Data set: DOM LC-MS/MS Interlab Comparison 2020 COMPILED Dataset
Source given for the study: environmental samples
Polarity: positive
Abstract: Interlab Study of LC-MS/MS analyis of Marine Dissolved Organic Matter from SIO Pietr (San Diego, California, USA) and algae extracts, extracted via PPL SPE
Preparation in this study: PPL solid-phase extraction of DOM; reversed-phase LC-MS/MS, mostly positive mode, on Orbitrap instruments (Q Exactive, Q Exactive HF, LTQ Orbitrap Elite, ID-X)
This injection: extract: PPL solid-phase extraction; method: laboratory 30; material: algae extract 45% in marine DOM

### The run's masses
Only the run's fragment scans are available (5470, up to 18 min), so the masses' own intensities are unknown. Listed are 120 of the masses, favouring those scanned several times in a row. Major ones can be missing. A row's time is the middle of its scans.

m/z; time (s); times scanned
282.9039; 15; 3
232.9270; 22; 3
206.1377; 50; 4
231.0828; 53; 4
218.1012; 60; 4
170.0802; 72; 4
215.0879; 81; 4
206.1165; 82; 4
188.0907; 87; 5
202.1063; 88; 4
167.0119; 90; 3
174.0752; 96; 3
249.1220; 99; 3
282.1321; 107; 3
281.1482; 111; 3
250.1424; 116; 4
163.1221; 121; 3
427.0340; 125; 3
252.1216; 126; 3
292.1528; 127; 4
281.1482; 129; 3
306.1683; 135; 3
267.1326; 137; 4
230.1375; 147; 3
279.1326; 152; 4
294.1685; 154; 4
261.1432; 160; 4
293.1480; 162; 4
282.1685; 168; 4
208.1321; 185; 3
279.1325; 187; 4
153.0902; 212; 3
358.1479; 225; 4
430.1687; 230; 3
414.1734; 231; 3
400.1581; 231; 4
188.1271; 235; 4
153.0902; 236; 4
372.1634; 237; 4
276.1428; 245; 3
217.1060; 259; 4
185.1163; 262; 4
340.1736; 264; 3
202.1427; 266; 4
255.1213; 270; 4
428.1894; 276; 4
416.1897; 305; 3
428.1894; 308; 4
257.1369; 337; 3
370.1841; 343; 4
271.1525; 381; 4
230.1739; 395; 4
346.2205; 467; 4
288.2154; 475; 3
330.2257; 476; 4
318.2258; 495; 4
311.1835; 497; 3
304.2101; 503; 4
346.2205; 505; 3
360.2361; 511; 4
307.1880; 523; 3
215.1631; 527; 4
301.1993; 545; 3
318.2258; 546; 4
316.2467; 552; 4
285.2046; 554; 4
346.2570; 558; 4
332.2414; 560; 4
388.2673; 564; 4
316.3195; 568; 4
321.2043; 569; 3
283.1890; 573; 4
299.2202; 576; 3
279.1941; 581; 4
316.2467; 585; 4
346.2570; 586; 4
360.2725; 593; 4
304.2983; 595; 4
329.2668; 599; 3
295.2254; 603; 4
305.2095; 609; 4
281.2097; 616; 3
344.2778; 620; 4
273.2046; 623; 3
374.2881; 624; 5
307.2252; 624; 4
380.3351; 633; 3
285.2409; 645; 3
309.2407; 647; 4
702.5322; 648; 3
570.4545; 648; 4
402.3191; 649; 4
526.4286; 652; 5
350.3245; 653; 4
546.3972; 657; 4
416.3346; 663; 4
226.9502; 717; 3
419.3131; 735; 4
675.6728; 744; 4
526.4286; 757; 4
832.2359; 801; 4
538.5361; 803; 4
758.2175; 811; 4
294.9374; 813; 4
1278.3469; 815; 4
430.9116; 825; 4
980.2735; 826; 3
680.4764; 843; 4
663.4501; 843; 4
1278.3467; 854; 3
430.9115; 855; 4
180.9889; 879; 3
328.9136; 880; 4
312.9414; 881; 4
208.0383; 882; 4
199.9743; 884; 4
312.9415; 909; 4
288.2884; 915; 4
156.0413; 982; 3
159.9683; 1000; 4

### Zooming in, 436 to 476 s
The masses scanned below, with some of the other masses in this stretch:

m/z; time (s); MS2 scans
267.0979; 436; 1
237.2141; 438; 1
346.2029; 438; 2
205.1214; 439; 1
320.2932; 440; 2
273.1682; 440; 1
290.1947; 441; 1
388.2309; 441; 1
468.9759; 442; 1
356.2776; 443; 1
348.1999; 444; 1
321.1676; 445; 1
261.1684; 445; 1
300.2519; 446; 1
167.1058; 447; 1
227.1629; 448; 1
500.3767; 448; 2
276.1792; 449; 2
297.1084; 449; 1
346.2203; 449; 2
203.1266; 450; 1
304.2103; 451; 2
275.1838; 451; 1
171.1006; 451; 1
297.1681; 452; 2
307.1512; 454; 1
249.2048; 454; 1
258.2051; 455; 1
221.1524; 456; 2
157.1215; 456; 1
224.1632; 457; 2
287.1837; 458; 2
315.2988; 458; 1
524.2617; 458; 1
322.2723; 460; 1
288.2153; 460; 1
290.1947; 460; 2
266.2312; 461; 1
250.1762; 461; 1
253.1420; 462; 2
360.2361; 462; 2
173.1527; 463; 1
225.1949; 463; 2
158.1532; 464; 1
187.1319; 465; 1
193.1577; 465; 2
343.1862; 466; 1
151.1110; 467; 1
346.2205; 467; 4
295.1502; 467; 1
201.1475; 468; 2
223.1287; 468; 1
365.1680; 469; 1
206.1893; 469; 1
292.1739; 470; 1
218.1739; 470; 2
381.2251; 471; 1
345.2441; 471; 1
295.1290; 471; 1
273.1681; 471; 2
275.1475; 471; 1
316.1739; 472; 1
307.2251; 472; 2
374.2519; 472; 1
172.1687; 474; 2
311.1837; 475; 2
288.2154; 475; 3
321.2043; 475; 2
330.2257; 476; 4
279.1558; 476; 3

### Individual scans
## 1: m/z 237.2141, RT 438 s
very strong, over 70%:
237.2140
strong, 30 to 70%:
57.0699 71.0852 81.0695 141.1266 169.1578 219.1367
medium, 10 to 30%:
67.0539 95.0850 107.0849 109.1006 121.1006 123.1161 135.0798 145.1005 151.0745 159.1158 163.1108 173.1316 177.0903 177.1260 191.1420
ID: No confident formula. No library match.

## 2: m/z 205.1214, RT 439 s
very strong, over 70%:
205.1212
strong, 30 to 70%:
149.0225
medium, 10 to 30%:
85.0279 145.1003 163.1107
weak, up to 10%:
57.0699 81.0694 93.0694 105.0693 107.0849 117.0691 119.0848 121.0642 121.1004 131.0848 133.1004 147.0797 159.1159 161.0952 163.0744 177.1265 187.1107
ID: Composition C13H17O2+; not identified further.
Peak formulas, by exact mass: 205.1212: precursor | 187.1107: C13H15O+ (loss of H2O) | 177.1265: C12H17O+ (loss of CO) | 163.1107: C11H15O+ (loss of C2H2O) | 163.0744: C10H11O2+ (loss of C3H6) | 161.0952: C11H13O+ (loss of C2H4O) | 159.1159: C12H15+ (loss of CH2O2) | 147.0797: C10H11O+ (loss of C3H6O) | 145.1003: C11H13+ (loss of C2H4O2) | 133.1004: C10H13+ (loss of C3H4O2) | 131.0848: C10H11+ (loss of C3H6O2) | 121.1004: C9H13+ (loss of C4H4O2) | 121.0642: C8H9O+ (loss of C5H8O) | 119.0848: C9H11+ (loss of C4H6O2) | 117.0691: C9H9+ (loss of C4H8O2) | 107.0849: C8H11+ (loss of C5H6O2) | 105.0693: C8H9+ (loss of C5H8O2) | 93.0694: C7H9+ (loss of C6H8O2) | 85.0279: C4H5O2+ (loss of C9H12) | 81.0694: C6H9+ (loss of C7H8O2) | 57.0699: C4H9+ (loss of C9H8O2)

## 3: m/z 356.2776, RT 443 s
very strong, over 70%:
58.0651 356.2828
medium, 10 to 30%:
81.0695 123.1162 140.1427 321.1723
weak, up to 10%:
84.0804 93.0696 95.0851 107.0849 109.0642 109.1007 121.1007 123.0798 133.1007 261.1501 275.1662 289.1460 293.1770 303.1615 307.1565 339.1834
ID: Ranked ion formulas (unconfirmed): C20H38NO4+, score 0.62. Under C20H38NO4+: fragments: 133.1007 C10H13+, 123.1162 C9H15+, 123.0798 C8H11O+, 121.1007 C9H13+, 109.1007 C8H13+, 109.0642 C7H9O+, 107.0849 C8H11+, 95.0851 C7H11+, 93.0696 C7H9+, 81.0695 C6H9+. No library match.

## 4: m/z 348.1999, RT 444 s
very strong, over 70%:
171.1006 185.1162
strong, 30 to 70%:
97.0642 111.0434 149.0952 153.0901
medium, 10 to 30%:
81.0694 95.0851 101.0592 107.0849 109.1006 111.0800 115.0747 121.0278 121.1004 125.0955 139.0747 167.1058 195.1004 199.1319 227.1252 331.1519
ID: Tentative composition C17H32NO4S+. The selected precursor is its M+2 isotope peak.

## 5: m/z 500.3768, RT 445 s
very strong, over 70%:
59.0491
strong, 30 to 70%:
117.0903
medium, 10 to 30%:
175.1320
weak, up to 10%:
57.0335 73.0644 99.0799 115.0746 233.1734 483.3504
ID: [M+NH4]+ of C24H50O9, probably PPG (8), CC(O)COC(C)COC(C)COC(C)COC(C)COC(C)COC(C)COC(C)CO. Likely class: Organooxygen compounds.
Ranked candidates for C24H50O9 [M+NH4]+: PPG (8), CC(O)COC(C)COC(C)COC(C)COC(C)COC(C)COC(C)COC(C)CO: 72% | CC(O)COC(C)COC(C)COC(C)COCC(C)OCC(C)OCC(C)OCC(C)O: 6% | other: 22%
Peak formulas, by exact mass: 233.1734: C12H25O4+ | 175.1320: C9H19O3+ | 117.0903: C6H13O2+ | 59.0491: C3H7O+ | 57.0335: C3H5O+

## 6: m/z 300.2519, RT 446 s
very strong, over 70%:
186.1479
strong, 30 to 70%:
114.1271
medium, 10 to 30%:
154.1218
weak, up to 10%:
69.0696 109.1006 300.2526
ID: Tentative composition C17H34NO3+.
Peak formulas, by exact mass: 300.2526: precursor | 186.1479: C10H20NO2+ (loss of C7H14O) | 154.1218: C9H16NO+ (loss of C8H18O2) | 114.1271: C7H16N+ (loss of C10H18O3) | 109.1006: C8H13+ (loss of C9H21NO3)

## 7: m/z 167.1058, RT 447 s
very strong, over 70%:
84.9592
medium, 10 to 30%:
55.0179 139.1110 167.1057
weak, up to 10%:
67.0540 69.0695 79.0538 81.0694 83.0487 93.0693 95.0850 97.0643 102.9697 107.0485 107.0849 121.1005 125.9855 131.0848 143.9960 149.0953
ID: Composition C10H15O2+; not identified further. Some main peaks are unassigned, so the spectrum may be mixed.

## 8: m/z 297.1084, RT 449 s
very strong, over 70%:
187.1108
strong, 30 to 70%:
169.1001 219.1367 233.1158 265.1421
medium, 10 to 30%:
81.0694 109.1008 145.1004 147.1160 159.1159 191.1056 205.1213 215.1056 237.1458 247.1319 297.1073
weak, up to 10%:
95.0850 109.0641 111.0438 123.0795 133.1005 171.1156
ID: Composition C13H22KO5+; not identified further. Another ion of the same compound would help confirm this.

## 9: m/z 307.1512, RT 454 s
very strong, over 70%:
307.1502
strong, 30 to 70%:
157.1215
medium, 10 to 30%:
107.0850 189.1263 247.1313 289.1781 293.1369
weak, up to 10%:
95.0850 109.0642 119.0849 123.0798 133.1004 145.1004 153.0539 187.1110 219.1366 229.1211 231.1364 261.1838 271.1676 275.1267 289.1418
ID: Neutral losses: H2O to 289.1418, C2H4O2 to 247.1313. Fragments with one fitting formula: 157.1215 C9H17O2+, 153.0539 C8H9O3+, 145.1004 C11H13+, 133.1004 C10H13+, 123.0798 C8H11O+, 119.0849 C9H11+, 109.0642 C7H9O+, 107.0850 C8H11+, 95.0850 C7H11+. No confident formula. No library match.

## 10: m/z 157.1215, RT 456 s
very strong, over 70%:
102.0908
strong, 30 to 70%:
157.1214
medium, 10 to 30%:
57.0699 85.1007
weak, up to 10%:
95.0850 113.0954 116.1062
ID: Tentative composition C9H17O2+.

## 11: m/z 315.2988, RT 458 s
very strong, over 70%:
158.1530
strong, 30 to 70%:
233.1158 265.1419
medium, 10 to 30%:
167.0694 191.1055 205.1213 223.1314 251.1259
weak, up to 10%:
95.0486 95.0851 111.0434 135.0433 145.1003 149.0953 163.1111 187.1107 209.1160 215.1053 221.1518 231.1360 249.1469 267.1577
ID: Composition C18H39N2O2+; not identified further. Some main peaks are unassigned, so the spectrum may be mixed.

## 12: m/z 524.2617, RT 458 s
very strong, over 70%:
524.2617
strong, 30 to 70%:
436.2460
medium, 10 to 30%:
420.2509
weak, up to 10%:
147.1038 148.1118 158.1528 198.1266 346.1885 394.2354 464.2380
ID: Tentative composition C30H38NO7+.
Peak formulas, by exact mass: 524.2617: precursor | 436.2460: C27H34NO4+ (loss of C3H4O3) | 420.2509: C27H34NO3+ (loss of C3H4O4) | 394.2354: C25H32NO3+ (loss of C5H6O4) | 198.1266: C14H16N+

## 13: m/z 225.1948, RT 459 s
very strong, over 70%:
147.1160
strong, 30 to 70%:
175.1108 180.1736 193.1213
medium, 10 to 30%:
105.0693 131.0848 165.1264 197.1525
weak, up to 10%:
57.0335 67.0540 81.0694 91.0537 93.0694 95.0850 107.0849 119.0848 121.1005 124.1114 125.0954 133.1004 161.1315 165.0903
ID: Composition C13H25N2O+; not identified further. This scan alone may not settle the call.
Peak formulas, by exact mass: 180.1736: C12H22N+ (loss of CH3NO) | 165.1264: C11H17O+ (loss of C2H8N2) | 161.1315: C12H17+ | 147.1160: C11H15+ | 133.1004: C10H13+ | 125.0954: C8H13O+ (loss of C5H12N2) | 124.1114: C8H14N+ (loss of C5H11NO) | 121.1005: C9H13+ (loss of C4H12N2O) | 119.0848: C9H11+ | 107.0849: C8H11+ (loss of C5H14N2O) | 105.0693: C8H9+ | 95.0850: C7H11+ (loss of C6H14N2O) | 93.0694: C7H9+ (loss of C6H16N2O) | 91.0537: C7H7+ | 81.0694: C6H9+ (loss of C7H16N2O) | 67.0540: C5H7+ (loss of C8H18N2O) | 57.0335: C3H5O+ (loss of C10H20N2)

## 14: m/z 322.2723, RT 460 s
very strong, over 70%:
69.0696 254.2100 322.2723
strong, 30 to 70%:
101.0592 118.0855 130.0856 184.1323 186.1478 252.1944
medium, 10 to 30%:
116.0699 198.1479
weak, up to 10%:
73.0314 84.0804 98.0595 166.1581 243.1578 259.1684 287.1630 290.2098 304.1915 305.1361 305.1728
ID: Likely formula C20H35NO2 ([M+H]+, ion C20H36NO2+).
Peak formulas, by exact mass: 322.2723: precursor | 254.2100: C15H28NO2+ (loss of C5H8) | 252.1944: C15H26NO2+ (loss of C5H10) | 198.1479: C11H20NO2+ (loss of C9H16) | 186.1478: C10H20NO2+ (loss of C10H16) | 184.1323: C10H18NO2+ (loss of C10H18) | 166.1581: C11H20N+ (loss of C9H16O2) | 130.0856: C6H12NO2+ (loss of C14H24) | 118.0855: C5H12NO2+ | 116.0699: C5H10NO2+ | 101.0592: C5H9O2+ | 98.0595: C5H8NO+ | 84.0804: C5H10N+ | 69.0696: C5H9+

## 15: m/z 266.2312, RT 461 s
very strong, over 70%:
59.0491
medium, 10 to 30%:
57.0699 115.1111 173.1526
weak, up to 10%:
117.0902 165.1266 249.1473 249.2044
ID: Tentatively Tri(propylene glycol) butyl ether, CCCCOCC(C)OCC(C)OCC(C)O or a related isomer (C13H28O4, [M+NH4]+). Likely class: Organooxygen compounds.
Ranked candidates for C13H28O4 [M+NH4]+: Tri(propylene glycol) butyl ether, CCCCOCC(C)OCC(C)OCC(C)O: 37% | 3-[3-(3-butoxypropoxy)propoxy]propan-1-ol, CCCCOCCCOCCCOCCCO: 14% | other: 49%
Peak formulas, by exact mass: 249.2044: C13H29O4+ (loss of NH3) | 173.1526: C10H21O2+ | 117.0902: C6H13O2+ | 115.1111: C7H15O+ | 59.0491: C3H7O+ | 57.0699: C4H9+

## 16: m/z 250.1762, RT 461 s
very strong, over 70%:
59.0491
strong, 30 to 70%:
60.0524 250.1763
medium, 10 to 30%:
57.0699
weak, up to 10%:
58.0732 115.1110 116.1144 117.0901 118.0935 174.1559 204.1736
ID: Tentatively 13-aminotridec-8-enoic acid, NCCCCC=CCCCCCCC(=O)O or a related isomer (C13H25NO2, [M+Na]+). Likely class: Fatty Acyls. Another ion of the same compound would help confirm this.
Peak formulas, by exact mass: 250.1763: precursor | 115.1110: C7H15O+ (loss of C6H10NNaO) | 59.0491: C3H7O+ (loss of C10H18NNaO) | 57.0699: C4H9+ (loss of C9H16NNaO2)

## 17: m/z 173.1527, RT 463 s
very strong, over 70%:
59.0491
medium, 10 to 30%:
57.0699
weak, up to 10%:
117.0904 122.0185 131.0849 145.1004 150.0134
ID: Likely formula C10H20O2 ([M+H]+, ion C10H21O2+).
Ranked candidates for C10H20O2 [M+H]+: Heptanal propyleneglycol acetal, CCCCCCC1OCC(C)O1: 18% | 2,4-dimethyl-2-pentyl-1,3-dioxolane, CCCCCC1(C)OCC(C)O1: 5% | other: 77%
Peak formulas, by exact mass: 59.0491: C3H7O+ (loss of C7H14O) | 57.0699: C4H9+ (loss of C6H12O2)

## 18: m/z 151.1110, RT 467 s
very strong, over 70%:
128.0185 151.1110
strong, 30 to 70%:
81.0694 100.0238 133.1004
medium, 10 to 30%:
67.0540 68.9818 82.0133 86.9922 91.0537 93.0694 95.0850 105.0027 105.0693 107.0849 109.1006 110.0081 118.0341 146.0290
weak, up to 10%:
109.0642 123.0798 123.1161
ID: Composition C10H15O+; not identified further.

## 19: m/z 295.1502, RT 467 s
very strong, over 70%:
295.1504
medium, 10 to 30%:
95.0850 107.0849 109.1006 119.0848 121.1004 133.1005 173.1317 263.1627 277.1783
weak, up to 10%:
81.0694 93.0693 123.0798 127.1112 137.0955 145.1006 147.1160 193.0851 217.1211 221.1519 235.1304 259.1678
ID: Likely formula C14H24O5 ([M+Na]+, ion C14H24NaO5+). Another ion of the same compound would help confirm this.
Peak formulas, by exact mass: 295.1504: precursor | 221.1519: C14H21O2+ | 217.1211: C14H17O2+ | 193.0851: C11H13O3+ | 173.1317: C13H17+ | 147.1160: C11H15+ | 145.1006: C11H13+ | 137.0955: C9H13O+ (loss of C5H11NaO4) | 133.1005: C10H13+ | 127.1112: C8H15O+ (loss of C6H9NaO4) | 123.0798: C8H11O+ (loss of C6H13NaO4) | 121.1004: C9H13+ (loss of C5H11NaO5) | 119.0848: C9H11+ | 109.1006: C8H13+ (loss of C6H11NaO5) | 107.0849: C8H11+ (loss of C6H13NaO5) | 95.0850: C7H11+ | 93.0693: C7H9+ | 81.0694: C6H9+

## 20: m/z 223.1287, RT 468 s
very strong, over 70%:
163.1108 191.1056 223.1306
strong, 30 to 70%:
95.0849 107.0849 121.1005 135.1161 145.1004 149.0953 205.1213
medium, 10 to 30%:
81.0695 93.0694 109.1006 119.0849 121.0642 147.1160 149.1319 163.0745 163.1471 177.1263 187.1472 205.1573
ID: Tentative composition C11H20NaO3+. This scan alone may not settle the call.
Peak formulas, by exact mass: 223.1306: precursor | 163.1108: C11H15O+ | 149.1319: C11H17+ | 149.0953: C10H13O+ | 147.1160: C11H15+ | 145.1004: C11H13+ | 135.1161: C10H15+ | 121.1005: C9H13+ | 121.0642: C8H9O+ | 119.0849: C9H11+ | 109.1006: C8H13+ (loss of C3H7NaO3) | 107.0849: C8H11+ | 95.0849: C7H11+ (loss of C4H9NaO3) | 93.0694: C7H9+ | 81.0695: C6H9+ (loss of C5H11NaO3)

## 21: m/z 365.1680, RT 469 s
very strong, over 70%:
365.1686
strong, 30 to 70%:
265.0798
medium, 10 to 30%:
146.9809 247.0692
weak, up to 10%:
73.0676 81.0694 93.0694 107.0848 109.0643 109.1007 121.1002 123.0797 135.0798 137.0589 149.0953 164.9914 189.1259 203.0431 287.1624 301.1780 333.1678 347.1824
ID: Likely formula C14H31O7P ([M+Na]+, ion C14H31NaO7P+).
Ranked candidates for C14H31O7P [M+Na]+: bis(2-butoxyethyl) 2-hydroxyethyl phosphate, CCCCOCCOP(=O)(OCCO)OCCOCCCC: 45% | other: 55%
Peak formulas, by exact mass: 365.1686: precursor | 265.0798: C8H19NaO6P+ (loss of C6H12O) | 247.0692: C8H17NaO5P+ (loss of C6H14O2) | 203.0431: C6H13NaO4P+ (loss of C8H18O3) | 189.1259: C13H17O+ | 164.9914: C2H7NaO5P+ | 149.0953: C10H13O+ | 146.9809: C2H5NaO4P+ | 137.0589: C8H9O2+ | 135.0798: C9H11O+ | 123.0797: C8H11O+ | 121.1002: C9H13+ | 109.1007: C8H13+ | 109.0643: C7H9O+ | 107.0848: C8H11+ | 93.0694: C7H9+ | 81.0694: C6H9+

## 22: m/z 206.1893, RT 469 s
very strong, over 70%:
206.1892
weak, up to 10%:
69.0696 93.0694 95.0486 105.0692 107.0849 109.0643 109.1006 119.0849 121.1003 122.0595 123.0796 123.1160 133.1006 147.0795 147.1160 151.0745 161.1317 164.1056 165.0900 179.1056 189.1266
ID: Tentative composition C14H24N+.

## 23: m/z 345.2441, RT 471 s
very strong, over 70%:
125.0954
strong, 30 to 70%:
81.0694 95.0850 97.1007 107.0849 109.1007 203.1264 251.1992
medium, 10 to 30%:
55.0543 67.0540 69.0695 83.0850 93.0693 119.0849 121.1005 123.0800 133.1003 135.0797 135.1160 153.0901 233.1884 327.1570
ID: Fragments with one fitting formula: 135.1160 C10H15+, 135.0797 C9H11O+, 133.1003 C10H13+, 125.0954 C8H13O+, 123.0800 C8H11O+, 121.1005 C9H13+, 119.0849 C9H11+, 109.1007 C8H13+, 107.0849 C8H11+, 97.1007 C7H13+, 95.0850 C7H11+, 93.0693 C7H9+, 83.0850 C6H11+, 81.0694 C6H9+, 69.0695 C5H9+, 67.0540 C5H7+, 55.0543 C4H7+. No confident formula. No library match.

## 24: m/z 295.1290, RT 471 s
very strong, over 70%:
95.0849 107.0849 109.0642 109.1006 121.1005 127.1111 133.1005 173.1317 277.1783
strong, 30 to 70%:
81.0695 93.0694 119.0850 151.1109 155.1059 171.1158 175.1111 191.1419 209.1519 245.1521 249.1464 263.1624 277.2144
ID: Likely formula C14H24O4 ([M+K]+, ion C14H24KO4+). Another ion of the same compound would help confirm this.
Peak formulas, by exact mass: 209.1519: C13H21O2+ (loss of CH3KO2) | 191.1419: C13H19O+ | 175.1111: C12H15O+ | 173.1317: C13H17+ | 171.1158: C13H15+ | 155.1059: C9H15O2+ (loss of C5H9KO2) | 151.1109: C10H15O+ (loss of C4H9KO3) | 133.1005: C10H13+ | 127.1111: C8H15O+ (loss of C6H9KO3) | 121.1005: C9H13+ (loss of C5H11KO4) | 119.0850: C9H11+ | 109.1006: C8H13+ (loss of C6H11KO4) | 109.0642: C7H9O+ (loss of C7H15KO3) | 107.0849: C8H11+ (loss of C6H13KO4) | 95.0849: C7H11+ | 93.0694: C7H9+ | 81.0695: C6H9+

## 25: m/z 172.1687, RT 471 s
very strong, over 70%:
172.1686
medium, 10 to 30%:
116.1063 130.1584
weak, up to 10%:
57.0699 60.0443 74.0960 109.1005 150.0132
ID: [M+H]+ of C10H21NO, probably N,N-Dibutylacetamide, CCCCN(CCCC)C(C)=O.
Ranked candidates for C10H21NO [M+H]+: N,N-Dibutylacetamide, CCCCN(CCCC)C(C)=O: 71% | other: 29%
Peak formulas, by exact mass: 172.1686: precursor | 130.1584: C8H20N+ (loss of C2H2O) | 116.1063: C6H14NO+ (*N(CCCC)C(C)=O) | 109.1005: C8H13+ | 74.0960: C4H12N+ (loss of C6H10O) | 60.0443: C2H6NO+ (loss of C8H16) | 57.0699: C4H9+ (*CCCC)

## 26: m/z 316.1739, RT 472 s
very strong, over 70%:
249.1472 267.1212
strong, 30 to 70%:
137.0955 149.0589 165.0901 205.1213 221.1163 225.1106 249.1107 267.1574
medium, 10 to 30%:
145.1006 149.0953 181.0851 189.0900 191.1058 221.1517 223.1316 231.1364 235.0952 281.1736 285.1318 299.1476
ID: Composition C15H26NO6+; not identified further.
Peak formulas, by exact mass: 299.1476: C15H23O6+ (loss of NH3) | 285.1318: C14H21O6+ (loss of CH5N) | 267.1212: C14H19O5+ | 249.1107: C14H17O4+ | 235.0952: C13H15O4+ | 225.1106: C12H17O4+ (loss of C3H9NO2) | 223.1316: C13H19O3+ (loss of C2H7NO3) | 221.1517: C14H21O2+ (loss of CH5NO4) | 221.1163: C13H17O3+ | 205.1213: C13H17O2+ | 191.1058: C12H15O2+ | 189.0900: C12H13O2+ | 181.0851: C10H13O3+ (loss of C5H13NO3) | 165.0901: C10H13O2+ (loss of C5H13NO4) | 149.0953: C10H13O+ (loss of C5H13NO5) | 149.0589: C9H9O2+ | 145.1006: C11H13+ | 137.0955: C9H13O+ (loss of C6H13NO5)

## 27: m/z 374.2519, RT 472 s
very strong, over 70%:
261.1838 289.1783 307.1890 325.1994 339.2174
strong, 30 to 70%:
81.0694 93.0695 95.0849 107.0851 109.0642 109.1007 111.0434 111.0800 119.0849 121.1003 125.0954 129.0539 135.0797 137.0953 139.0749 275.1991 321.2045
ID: Tentative composition C19H36NO6+.
Peak formulas, by exact mass: 325.1994: C18H29O5+ | 321.2045: C19H29O4+ (loss of 2 H2O + NH3) | 307.1890: C18H27O4+ | 289.1783: C18H25O3+ | 275.1991: C18H27O2+ | 261.1838: C17H25O2+ | 139.0749: C8H11O2+ | 137.0953: C9H13O+ | 135.0797: C9H11O+ | 129.0539: C6H9O3+ | 125.0954: C8H13O+ | 121.1003: C9H13+ | 119.0849: C9H11+ | 111.0800: C7H11O+ | 111.0434: C6H7O2+ | 109.1007: C8H13+ | 109.0642: C7H9O+ | 107.0851: C8H11+ | 95.0849: C7H11+ | 93.0695: C7H9+ | 81.0694: C6H9+

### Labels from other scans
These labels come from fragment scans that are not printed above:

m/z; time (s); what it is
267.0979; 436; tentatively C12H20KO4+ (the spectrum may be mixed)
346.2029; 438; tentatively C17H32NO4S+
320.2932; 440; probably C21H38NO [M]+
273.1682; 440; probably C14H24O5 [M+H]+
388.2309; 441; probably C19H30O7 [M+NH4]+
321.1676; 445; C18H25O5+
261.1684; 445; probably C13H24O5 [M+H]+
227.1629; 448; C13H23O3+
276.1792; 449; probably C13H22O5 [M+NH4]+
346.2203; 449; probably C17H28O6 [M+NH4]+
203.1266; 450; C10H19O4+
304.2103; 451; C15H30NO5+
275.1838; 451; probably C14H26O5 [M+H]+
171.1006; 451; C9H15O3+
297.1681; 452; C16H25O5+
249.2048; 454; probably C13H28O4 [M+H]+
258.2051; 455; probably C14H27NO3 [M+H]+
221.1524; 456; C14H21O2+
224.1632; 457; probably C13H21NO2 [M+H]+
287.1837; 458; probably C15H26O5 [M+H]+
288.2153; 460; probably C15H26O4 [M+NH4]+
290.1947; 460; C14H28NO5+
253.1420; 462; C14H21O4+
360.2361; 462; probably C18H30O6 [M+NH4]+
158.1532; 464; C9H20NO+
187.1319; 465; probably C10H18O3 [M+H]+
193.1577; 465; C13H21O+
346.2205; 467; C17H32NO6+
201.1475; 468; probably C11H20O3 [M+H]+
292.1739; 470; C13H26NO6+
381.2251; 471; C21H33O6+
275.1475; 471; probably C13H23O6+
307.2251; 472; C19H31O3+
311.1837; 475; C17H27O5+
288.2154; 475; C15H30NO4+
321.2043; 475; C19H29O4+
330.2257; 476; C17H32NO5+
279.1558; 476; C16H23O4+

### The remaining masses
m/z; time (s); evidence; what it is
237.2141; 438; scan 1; no label
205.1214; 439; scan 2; C13H17O2+
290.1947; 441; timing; probably [M+NH4]+ of the molecule that gives 273.1682 (C14H24O5)
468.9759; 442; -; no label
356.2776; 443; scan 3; no label
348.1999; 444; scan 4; perhaps an isotope peak of C17H32NO4S+
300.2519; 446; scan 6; tentatively C17H34NO3+
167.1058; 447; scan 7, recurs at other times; probably C10H15O2+ (the spectrum may be mixed) (perhaps background, or a peak's tail)
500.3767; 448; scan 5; likely PPG (8), C24H50O9 [M+NH4]+, usually a lab contaminant
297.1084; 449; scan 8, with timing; probably [M+K]+ of the molecule that gives 276.1792 (C13H22O5)
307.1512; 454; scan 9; no label
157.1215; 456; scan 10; tentatively C9H17O2+
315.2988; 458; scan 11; probably C18H39N2O2+ (the spectrum may be mixed)
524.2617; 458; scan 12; tentatively C30H38NO7+
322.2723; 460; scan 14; probably C20H35NO2 [M+H]+
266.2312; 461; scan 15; tentatively Tri(propylene glycol) butyl ether or an isomer, C13H28O4 [M+NH4]+, usually a lab contaminant
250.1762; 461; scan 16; tentatively 13-aminotridec-8-enoic acid or an isomer, C13H25NO2 [M+Na]+
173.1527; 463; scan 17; probably C10H20O2 [M+H]+
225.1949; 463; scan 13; probably C13H25N2O+
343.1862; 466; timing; probably [M+H]+ of the molecule that gives 365.1680 (C14H31O7P)
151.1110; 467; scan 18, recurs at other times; probably C10H15O+ (perhaps background, or a peak's tail)
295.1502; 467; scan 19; probably C14H24O5 [M+Na]+
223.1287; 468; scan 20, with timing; probably [M+Na]+ of the molecule that gives 201.1475 (C11H20O3)
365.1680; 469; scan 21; probably C14H31O7P [M+Na]+
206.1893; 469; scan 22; tentatively C14H24N+
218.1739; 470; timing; probably [M+NH4]+ of the molecule that gives 201.1475 (C11H20O3)
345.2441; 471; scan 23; no label
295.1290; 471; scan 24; probably C14H24O4 [M+K]+
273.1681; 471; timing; probably [M+H]+ of the molecule that gives 295.1502 (C14H24O5)
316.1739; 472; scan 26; C15H26NO6+
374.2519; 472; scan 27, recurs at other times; tentatively C19H36NO6+ (perhaps background, or a peak's tail)
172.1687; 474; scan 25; likely N,N-Dibutylacetamide, C10H21NO [M+H]+, usually a lab contaminant

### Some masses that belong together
- At 440 s, 2 masses probably come from one molecule, C14H24O5: 273.1682 [M+H]+ and 290.1947 [M+NH4]+.
- At 449 s, 2 masses probably come from one molecule, C13H22O5: 276.1792 [M+NH4]+ and 297.1084 [M+K]+.
- At 467 s, 2 masses probably come from one molecule, C14H24O5: 295.1502 [M+Na]+ and 273.1681 [M+H]+.
- At 468 s, 3 masses probably come from one molecule, C11H20O3: 201.1475 [M+H]+, 223.1287 [M+Na]+ and 218.1739 [M+NH4]+.
- At 469 s, 2 masses probably come from one molecule, C14H31O7P: 365.1680 [M+Na]+ and 343.1862 [M+H]+.